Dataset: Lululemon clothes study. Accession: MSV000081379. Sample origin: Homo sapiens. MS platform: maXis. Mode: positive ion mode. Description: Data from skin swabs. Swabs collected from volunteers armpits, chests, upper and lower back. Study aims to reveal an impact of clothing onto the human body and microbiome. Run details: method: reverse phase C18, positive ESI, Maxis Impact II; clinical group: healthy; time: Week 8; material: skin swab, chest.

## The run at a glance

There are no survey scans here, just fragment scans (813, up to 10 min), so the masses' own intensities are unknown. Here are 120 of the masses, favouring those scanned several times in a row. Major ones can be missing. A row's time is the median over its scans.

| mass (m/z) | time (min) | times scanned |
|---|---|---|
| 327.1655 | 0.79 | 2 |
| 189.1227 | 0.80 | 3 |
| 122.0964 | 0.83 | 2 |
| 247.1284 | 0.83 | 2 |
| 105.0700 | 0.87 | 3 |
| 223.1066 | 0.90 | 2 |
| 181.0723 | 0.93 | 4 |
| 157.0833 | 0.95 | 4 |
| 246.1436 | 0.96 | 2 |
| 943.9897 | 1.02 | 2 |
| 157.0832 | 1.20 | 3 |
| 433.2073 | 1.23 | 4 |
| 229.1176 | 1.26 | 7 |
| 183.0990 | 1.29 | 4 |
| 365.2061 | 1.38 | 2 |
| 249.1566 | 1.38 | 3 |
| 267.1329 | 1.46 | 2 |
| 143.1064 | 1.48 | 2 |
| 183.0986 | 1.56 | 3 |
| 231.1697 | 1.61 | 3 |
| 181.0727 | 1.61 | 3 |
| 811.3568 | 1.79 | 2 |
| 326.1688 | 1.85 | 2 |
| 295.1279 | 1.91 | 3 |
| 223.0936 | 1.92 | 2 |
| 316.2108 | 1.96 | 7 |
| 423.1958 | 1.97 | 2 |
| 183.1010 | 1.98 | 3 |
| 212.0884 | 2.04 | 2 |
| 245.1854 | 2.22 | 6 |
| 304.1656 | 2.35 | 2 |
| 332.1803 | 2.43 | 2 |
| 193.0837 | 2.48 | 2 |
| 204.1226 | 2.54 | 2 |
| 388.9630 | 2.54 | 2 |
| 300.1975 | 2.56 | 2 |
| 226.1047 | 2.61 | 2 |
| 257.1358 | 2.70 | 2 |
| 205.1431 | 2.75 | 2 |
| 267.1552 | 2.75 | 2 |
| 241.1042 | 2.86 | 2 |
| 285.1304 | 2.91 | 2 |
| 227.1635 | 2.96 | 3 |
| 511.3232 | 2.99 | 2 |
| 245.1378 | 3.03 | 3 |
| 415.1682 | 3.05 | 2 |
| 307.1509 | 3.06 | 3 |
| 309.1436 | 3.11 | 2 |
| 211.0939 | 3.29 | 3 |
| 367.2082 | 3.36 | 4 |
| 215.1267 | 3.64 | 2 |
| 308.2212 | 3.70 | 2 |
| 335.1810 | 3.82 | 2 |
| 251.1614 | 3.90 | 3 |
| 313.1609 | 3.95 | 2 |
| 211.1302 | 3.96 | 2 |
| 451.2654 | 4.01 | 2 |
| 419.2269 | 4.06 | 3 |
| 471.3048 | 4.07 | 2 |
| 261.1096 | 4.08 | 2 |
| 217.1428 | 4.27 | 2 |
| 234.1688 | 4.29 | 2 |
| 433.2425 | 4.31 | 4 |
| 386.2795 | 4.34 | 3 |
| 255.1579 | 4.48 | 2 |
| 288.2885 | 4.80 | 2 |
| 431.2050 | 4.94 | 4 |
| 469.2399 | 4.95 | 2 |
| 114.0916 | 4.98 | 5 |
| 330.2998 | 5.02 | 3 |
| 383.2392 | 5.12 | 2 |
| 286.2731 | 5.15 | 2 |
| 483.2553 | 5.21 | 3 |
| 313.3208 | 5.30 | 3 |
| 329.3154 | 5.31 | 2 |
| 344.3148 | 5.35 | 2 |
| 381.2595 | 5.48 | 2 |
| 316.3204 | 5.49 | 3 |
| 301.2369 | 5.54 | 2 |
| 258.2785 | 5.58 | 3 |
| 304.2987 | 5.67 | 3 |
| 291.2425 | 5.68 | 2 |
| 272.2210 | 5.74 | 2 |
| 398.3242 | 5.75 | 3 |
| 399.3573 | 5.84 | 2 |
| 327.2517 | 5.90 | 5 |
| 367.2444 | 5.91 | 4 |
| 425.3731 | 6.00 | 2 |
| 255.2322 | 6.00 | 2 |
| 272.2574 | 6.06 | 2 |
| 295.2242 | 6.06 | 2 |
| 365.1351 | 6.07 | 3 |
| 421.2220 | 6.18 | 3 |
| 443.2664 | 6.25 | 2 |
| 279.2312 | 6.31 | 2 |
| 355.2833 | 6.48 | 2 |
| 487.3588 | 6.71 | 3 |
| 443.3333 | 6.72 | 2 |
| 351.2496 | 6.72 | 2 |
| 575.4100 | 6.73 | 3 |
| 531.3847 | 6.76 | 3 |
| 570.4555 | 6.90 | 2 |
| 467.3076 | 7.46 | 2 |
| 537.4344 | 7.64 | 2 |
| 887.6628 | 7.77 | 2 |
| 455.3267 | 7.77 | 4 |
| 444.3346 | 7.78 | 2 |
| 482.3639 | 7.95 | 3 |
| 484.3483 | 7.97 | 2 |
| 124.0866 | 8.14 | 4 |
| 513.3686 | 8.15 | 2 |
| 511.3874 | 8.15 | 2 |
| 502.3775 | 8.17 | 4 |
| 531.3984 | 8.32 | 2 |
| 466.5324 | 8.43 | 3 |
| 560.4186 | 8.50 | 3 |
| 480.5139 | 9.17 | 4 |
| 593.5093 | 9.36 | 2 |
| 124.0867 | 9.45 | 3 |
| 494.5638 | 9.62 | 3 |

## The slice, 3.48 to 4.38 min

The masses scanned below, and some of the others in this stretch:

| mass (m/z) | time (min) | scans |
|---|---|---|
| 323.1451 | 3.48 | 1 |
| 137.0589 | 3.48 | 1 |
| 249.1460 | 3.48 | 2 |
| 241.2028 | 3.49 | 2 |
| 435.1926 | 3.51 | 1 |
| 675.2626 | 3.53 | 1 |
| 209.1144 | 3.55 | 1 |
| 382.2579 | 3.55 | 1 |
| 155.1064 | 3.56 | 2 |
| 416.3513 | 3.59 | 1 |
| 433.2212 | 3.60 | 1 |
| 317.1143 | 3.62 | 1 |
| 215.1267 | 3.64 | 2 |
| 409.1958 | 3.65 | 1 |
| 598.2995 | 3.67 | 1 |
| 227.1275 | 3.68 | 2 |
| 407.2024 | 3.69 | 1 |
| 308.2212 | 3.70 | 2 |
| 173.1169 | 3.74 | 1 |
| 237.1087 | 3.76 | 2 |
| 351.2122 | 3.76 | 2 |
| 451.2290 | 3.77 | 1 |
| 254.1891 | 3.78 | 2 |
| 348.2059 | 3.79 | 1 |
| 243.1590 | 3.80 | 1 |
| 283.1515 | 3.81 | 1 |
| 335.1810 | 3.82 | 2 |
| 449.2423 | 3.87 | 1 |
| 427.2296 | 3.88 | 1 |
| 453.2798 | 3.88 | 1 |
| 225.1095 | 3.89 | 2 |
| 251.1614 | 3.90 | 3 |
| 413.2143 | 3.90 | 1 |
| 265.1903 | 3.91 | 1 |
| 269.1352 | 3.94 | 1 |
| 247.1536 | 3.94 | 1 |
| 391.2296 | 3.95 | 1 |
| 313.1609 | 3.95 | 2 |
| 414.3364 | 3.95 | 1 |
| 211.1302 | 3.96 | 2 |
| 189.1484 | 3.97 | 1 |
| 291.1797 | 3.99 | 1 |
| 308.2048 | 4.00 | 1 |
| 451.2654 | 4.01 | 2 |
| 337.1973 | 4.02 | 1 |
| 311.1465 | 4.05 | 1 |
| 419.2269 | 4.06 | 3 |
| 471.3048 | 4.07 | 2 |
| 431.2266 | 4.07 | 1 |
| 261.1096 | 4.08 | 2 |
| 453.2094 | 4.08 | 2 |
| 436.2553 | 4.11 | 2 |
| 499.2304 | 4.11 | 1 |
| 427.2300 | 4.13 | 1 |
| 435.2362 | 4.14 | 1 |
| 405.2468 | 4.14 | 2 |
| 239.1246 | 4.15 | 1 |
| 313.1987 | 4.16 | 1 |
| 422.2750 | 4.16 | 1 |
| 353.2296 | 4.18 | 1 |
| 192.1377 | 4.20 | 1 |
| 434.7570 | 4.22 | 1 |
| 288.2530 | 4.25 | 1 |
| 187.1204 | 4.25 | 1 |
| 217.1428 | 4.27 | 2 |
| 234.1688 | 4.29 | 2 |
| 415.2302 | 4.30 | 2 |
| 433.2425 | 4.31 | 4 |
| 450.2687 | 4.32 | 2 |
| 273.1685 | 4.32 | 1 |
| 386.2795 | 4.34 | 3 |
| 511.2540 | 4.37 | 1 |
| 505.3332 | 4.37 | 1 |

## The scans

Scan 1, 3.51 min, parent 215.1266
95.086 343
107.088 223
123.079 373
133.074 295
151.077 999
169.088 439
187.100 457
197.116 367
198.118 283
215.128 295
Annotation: Composition C11H19O4+; not identified further. A better scan would help confirm this. Much of the strong signal is not assigned to this ion.

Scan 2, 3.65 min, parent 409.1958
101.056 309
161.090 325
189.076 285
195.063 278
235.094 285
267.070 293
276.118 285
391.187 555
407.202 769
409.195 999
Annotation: Mass differences fit H2O to 391.187. No confident formula. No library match.

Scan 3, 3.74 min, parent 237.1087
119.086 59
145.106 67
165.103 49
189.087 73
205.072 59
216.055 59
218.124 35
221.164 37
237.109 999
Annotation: Tentative composition C11H18NaO4+. Another ion of the same compound would help confirm this.

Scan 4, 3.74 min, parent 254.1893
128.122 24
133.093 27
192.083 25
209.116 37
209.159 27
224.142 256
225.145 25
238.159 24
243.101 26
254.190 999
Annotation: Tentative composition C18H24N+. A better scan would help confirm this. Estimated probability 0.76.
Peak assignments:
224.142 C16H18N+
238.159 C17H20N+
254.190 C18H24N+ precursor

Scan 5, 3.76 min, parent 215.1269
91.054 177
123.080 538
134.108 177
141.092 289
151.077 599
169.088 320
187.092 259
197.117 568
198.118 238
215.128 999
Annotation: Tentative composition C11H19O4+. Estimated probability 0.81.
Peak assignments:
91.054 C7H7+
123.080 C8H11O+
141.092 C8H13O2+
151.077 C9H11O2+
169.088 C9H13O3+
197.117 C11H17O3+
215.128 C11H19O4+ precursor

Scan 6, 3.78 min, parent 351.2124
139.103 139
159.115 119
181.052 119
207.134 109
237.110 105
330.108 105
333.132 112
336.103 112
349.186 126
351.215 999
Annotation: Tentative composition C20H31O5+. A better scan would help confirm this.

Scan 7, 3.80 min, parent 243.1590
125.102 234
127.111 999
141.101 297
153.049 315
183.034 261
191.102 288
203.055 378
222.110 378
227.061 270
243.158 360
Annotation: Tentative composition C13H23O4+. A better scan would help confirm this. Much of the strong signal is not assigned to this ion.

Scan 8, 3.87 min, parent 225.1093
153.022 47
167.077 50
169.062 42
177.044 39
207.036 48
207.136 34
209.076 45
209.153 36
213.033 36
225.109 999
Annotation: Tentative composition C10H18NaO4+. Another ion of the same compound would help confirm this.

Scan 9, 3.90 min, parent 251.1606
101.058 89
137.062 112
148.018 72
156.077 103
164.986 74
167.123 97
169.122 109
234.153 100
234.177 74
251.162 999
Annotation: Tentative composition C15H23O3+. A better scan would help confirm this.

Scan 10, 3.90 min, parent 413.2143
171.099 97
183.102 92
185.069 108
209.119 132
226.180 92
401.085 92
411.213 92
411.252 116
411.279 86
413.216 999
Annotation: Composition C19H34NaO8+; not identified further. Another ion of the same compound would help confirm this.

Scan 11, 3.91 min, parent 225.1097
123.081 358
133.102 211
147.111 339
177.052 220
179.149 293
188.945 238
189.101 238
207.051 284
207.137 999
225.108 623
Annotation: Tentative composition C10H18NaO4+. Another ion of the same compound would help confirm this. Much of the strong signal is not assigned to this ion.

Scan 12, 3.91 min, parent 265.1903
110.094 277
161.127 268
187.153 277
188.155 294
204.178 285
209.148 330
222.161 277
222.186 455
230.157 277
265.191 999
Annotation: Composition C15H25N2O2+; not identified further. A better scan would help confirm this. Much of the strong signal is not assigned to this ion.

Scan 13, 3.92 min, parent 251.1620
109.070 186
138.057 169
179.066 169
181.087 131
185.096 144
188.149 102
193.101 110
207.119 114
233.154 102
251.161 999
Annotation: Tentative composition C15H23O3+. A better scan would help confirm this.

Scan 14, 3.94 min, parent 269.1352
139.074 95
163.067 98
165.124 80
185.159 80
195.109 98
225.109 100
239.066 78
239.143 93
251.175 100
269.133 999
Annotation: Tentative composition C12H22NaO5+. Another ion of the same compound would help confirm this.

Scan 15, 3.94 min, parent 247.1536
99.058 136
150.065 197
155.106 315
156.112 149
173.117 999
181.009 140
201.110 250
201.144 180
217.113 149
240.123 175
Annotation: Tentative composition C12H23O5+. Much of the strong signal is not assigned to this ion.

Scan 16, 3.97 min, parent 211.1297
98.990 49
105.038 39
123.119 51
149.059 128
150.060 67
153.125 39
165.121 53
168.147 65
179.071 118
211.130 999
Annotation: Composition C10H20NaO3+; not identified further. Another ion of the same compound would help confirm this.

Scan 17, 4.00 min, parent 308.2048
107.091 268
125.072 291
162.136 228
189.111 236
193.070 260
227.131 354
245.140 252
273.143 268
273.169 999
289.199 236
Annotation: Mass differences fit H2O + NH3 to 273.169. Ranked ion formulas (unconfirmed): C18H30NOS+ 0.10. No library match.

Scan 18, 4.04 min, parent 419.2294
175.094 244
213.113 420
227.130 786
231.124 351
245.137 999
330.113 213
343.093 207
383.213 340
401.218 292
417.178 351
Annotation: Composition C20H35O9+; not identified further. A better scan would help confirm this.

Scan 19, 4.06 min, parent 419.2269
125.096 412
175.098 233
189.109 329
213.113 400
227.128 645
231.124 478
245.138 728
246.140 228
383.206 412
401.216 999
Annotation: Mass differences fit H2O to 401.216, 2 H2O to 383.206. Ranked ion formulas (unconfirmed): C19H32N4NaO5+ 0.09. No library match.

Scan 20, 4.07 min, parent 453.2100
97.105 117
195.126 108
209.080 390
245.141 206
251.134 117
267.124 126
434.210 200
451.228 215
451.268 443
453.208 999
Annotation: Tentative composition C21H34NaO9+. Another ion of the same compound would help confirm this.

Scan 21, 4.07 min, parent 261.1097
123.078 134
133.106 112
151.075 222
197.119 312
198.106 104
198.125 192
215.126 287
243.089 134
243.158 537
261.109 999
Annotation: Tentative composition C13H18NaO4+. Another ion of the same compound would help confirm this.

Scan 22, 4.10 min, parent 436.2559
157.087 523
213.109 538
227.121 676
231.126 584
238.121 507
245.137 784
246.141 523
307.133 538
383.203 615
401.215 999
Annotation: Composition C20H38NO9+; not identified further. A better scan would help confirm this.

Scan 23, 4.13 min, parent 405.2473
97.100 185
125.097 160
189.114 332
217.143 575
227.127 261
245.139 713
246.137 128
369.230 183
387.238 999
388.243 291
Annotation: Tentative composition C20H37O8+.
Peak assignments:
97.100 C7H13+
125.097 C8H13O+
189.114 C9H17O4+
217.143 C11H21O4+
227.127 C12H19O4+
245.139 C12H21O5+
369.230 C20H33O6+
387.238 C20H35O7+

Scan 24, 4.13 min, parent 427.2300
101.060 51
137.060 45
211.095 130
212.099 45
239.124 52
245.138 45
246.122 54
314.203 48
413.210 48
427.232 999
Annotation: Composition C20H36NaO8+; not identified further. Another ion of the same compound would help confirm this.

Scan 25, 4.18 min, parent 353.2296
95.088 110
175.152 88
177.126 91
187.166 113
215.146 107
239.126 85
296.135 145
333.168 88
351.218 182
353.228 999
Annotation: No confident formula. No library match.

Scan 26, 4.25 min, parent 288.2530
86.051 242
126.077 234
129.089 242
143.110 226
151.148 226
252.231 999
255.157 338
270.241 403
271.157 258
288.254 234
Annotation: Tentative composition C16H34NO3+. Much of the strong signal is not assigned to this ion.

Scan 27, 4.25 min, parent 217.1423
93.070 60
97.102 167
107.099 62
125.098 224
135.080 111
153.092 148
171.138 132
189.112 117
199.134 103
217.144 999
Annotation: Composition C11H21O4+; not identified further. Estimated probability 0.98.
Peak assignments:
93.070 C7H9+
97.102 C7H13+
135.080 C9H11O+
153.092 C9H13O2+
171.138 C10H19O2+
189.112 C9H17O4+
199.134 C11H19O3+
217.144 C11H21O4+ precursor

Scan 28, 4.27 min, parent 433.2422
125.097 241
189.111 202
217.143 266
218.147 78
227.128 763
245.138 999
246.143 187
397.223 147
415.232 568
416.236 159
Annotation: Tentative composition C21H37O9+.
Peak assignments:
125.097 C8H13O+
189.111 C9H17O4+
217.143 C11H21O4+
227.128 C12H19O4+
245.138 C12H21O5+
397.223 C21H33O7+
415.232 C21H35O8+

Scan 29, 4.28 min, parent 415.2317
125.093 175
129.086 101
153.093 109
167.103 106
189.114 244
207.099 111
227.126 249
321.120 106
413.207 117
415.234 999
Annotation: Composition C21H35O8+; not identified further. Another ion of the same compound would help confirm this.

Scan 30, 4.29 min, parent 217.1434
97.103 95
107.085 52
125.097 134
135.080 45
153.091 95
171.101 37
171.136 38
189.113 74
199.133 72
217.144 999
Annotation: Composition C11H21O4+; not identified further. Estimated probability 0.98.
Peak assignments:
97.103 C7H13+
107.085 C8H11+
125.097 C8H13O+
135.080 C9H11O+
153.091 C9H13O2+
171.101 C9H15O3+
189.113 C9H17O4+
199.133 C11H19O3+
217.144 C11H21O4+ precursor

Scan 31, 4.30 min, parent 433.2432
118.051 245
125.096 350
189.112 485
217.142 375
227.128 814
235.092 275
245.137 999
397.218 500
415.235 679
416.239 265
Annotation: Tentative composition C21H37O9+.
Peak assignments:
125.096 C8H13O+
189.112 C9H17O4+
217.142 C11H21O4+
227.128 C12H19O4+
245.137 C12H21O5+
397.218 C21H33O7+
415.235 C21H35O8+

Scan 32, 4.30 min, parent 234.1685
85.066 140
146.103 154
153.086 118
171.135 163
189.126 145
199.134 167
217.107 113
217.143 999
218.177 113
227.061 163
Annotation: Tentative composition C11H24NO4+. Estimated probability 0.68.
Peak assignments:
85.066 C5H9O+
199.134 C11H19O3+
217.143 C11H21O4+

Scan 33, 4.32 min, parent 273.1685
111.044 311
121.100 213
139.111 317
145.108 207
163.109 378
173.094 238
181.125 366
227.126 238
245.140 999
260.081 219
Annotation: Mass differences fit C2H6O to 227.126. No confident formula. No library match.

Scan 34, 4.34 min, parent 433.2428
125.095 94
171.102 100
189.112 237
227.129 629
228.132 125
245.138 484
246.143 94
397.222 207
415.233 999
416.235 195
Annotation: Tentative composition C21H37O9+.
Peak assignments:
125.095 C8H13O+
171.102 C9H15O3+
189.112 C9H17O4+
227.129 C12H19O4+
245.138 C12H21O5+
397.222 C21H33O7+
415.233 C21H35O8+

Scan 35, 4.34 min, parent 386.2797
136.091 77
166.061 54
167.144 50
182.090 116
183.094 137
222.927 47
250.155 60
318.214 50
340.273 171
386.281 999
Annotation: Mass differences fit CH2O2 to 340.273. No confident formula. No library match.

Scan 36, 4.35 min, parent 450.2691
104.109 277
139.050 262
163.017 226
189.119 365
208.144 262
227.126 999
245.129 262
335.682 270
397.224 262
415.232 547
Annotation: Composition C21H40NO9+; not identified further. A better scan would help confirm this.

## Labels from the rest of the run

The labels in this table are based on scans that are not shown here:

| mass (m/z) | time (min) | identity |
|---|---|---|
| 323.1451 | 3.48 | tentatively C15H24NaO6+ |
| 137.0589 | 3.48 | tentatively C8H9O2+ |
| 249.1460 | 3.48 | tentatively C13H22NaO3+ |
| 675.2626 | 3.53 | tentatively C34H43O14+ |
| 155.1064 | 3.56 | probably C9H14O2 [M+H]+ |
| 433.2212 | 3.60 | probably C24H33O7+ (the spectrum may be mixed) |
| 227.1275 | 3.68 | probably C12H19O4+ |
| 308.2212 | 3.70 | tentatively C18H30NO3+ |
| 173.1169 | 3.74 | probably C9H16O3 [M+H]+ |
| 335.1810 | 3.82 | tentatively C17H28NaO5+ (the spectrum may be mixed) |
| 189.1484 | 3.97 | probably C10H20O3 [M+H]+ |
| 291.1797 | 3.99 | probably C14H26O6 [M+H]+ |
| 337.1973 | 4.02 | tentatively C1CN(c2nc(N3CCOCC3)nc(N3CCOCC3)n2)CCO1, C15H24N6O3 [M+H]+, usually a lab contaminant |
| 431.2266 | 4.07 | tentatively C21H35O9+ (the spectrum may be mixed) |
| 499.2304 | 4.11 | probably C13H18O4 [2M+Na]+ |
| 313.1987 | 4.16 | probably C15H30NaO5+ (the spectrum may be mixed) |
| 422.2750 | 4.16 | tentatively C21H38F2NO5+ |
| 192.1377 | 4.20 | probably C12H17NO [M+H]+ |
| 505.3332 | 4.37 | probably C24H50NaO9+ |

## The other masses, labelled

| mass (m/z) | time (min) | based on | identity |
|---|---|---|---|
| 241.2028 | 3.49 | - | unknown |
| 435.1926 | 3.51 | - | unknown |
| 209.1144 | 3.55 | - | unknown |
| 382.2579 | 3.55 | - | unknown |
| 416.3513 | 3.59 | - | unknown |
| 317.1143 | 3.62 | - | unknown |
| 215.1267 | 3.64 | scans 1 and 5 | probably C11H19O4+ (the spectrum may be mixed) |
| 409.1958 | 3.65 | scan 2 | unknown |
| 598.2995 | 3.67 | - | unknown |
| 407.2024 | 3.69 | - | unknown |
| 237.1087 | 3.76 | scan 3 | tentatively C11H18NaO4+ |
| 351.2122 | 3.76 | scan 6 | tentatively C20H31O5+ |
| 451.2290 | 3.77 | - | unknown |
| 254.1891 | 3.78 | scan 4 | tentatively C18H24N+ |
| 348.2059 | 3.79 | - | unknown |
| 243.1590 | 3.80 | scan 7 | tentatively C13H23O4+ (the spectrum may be mixed) |
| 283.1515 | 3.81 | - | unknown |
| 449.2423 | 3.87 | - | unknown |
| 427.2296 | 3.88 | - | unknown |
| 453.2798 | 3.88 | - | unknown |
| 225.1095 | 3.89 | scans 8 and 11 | tentatively C10H18NaO4+ |
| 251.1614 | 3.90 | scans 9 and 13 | tentatively C15H23O3+ |
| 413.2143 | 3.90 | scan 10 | probably C19H34NaO8+ |
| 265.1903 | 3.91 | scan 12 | probably C15H25N2O2+ (the spectrum may be mixed) |
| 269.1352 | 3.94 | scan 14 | tentatively C12H22NaO5+ |
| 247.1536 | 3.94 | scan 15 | tentatively C12H23O5+ (the spectrum may be mixed) |
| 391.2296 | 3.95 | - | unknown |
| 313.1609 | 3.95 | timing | probably [M+Na]+ of the molecule that gives 291.1797 (C14H26O6) |
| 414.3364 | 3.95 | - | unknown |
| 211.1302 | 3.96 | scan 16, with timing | probably [M+Na]+ of the molecule that gives 189.1484 (C10H20O3) |
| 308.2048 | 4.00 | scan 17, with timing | probably [M+NH4]+ of the molecule that gives 291.1797 (C14H26O6) |
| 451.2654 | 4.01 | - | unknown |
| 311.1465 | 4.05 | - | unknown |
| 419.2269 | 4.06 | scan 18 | probably C20H35O9+ |
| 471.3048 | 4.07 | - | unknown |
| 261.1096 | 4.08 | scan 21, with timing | probably [M+Na]+ of the molecule that gives 499.2304 (C13H18O4) |
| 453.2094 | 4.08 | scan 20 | tentatively C21H34NaO9+ |
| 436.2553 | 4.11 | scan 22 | probably C20H38NO9+ |
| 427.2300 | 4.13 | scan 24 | probably C20H36NaO8+ |
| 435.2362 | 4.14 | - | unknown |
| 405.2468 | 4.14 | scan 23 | tentatively C20H37O8+ |
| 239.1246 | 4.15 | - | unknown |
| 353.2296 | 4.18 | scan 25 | unknown |
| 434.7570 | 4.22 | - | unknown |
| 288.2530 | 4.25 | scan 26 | tentatively C16H34NO3+ (the spectrum may be mixed) |
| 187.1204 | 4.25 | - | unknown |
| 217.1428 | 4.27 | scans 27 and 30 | C11H21O4+ |
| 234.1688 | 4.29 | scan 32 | tentatively C11H24NO4+ |
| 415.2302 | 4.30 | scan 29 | probably C21H35O8+ |
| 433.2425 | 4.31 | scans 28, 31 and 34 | tentatively C21H37O9+ |
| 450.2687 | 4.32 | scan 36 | probably C21H40NO9+ |
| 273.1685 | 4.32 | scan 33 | unknown |
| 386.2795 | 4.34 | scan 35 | unknown |
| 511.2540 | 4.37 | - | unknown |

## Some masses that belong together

- At 3.97 min, 2 masses probably come from one molecule, C10H20O3: 189.1484 [M+H]+ and 211.1302 [M+Na]+.
- At 3.99 min, 3 masses probably come from one molecule, C14H26O6: 291.1797 [M+H]+, 313.1609 [M+Na]+ and 308.2048 [M+NH4]+.
- At 4.11 min, 2 masses probably come from one molecule, C13H18O4: 499.2304 [2M+Na]+ and 261.1096 [M+Na]+.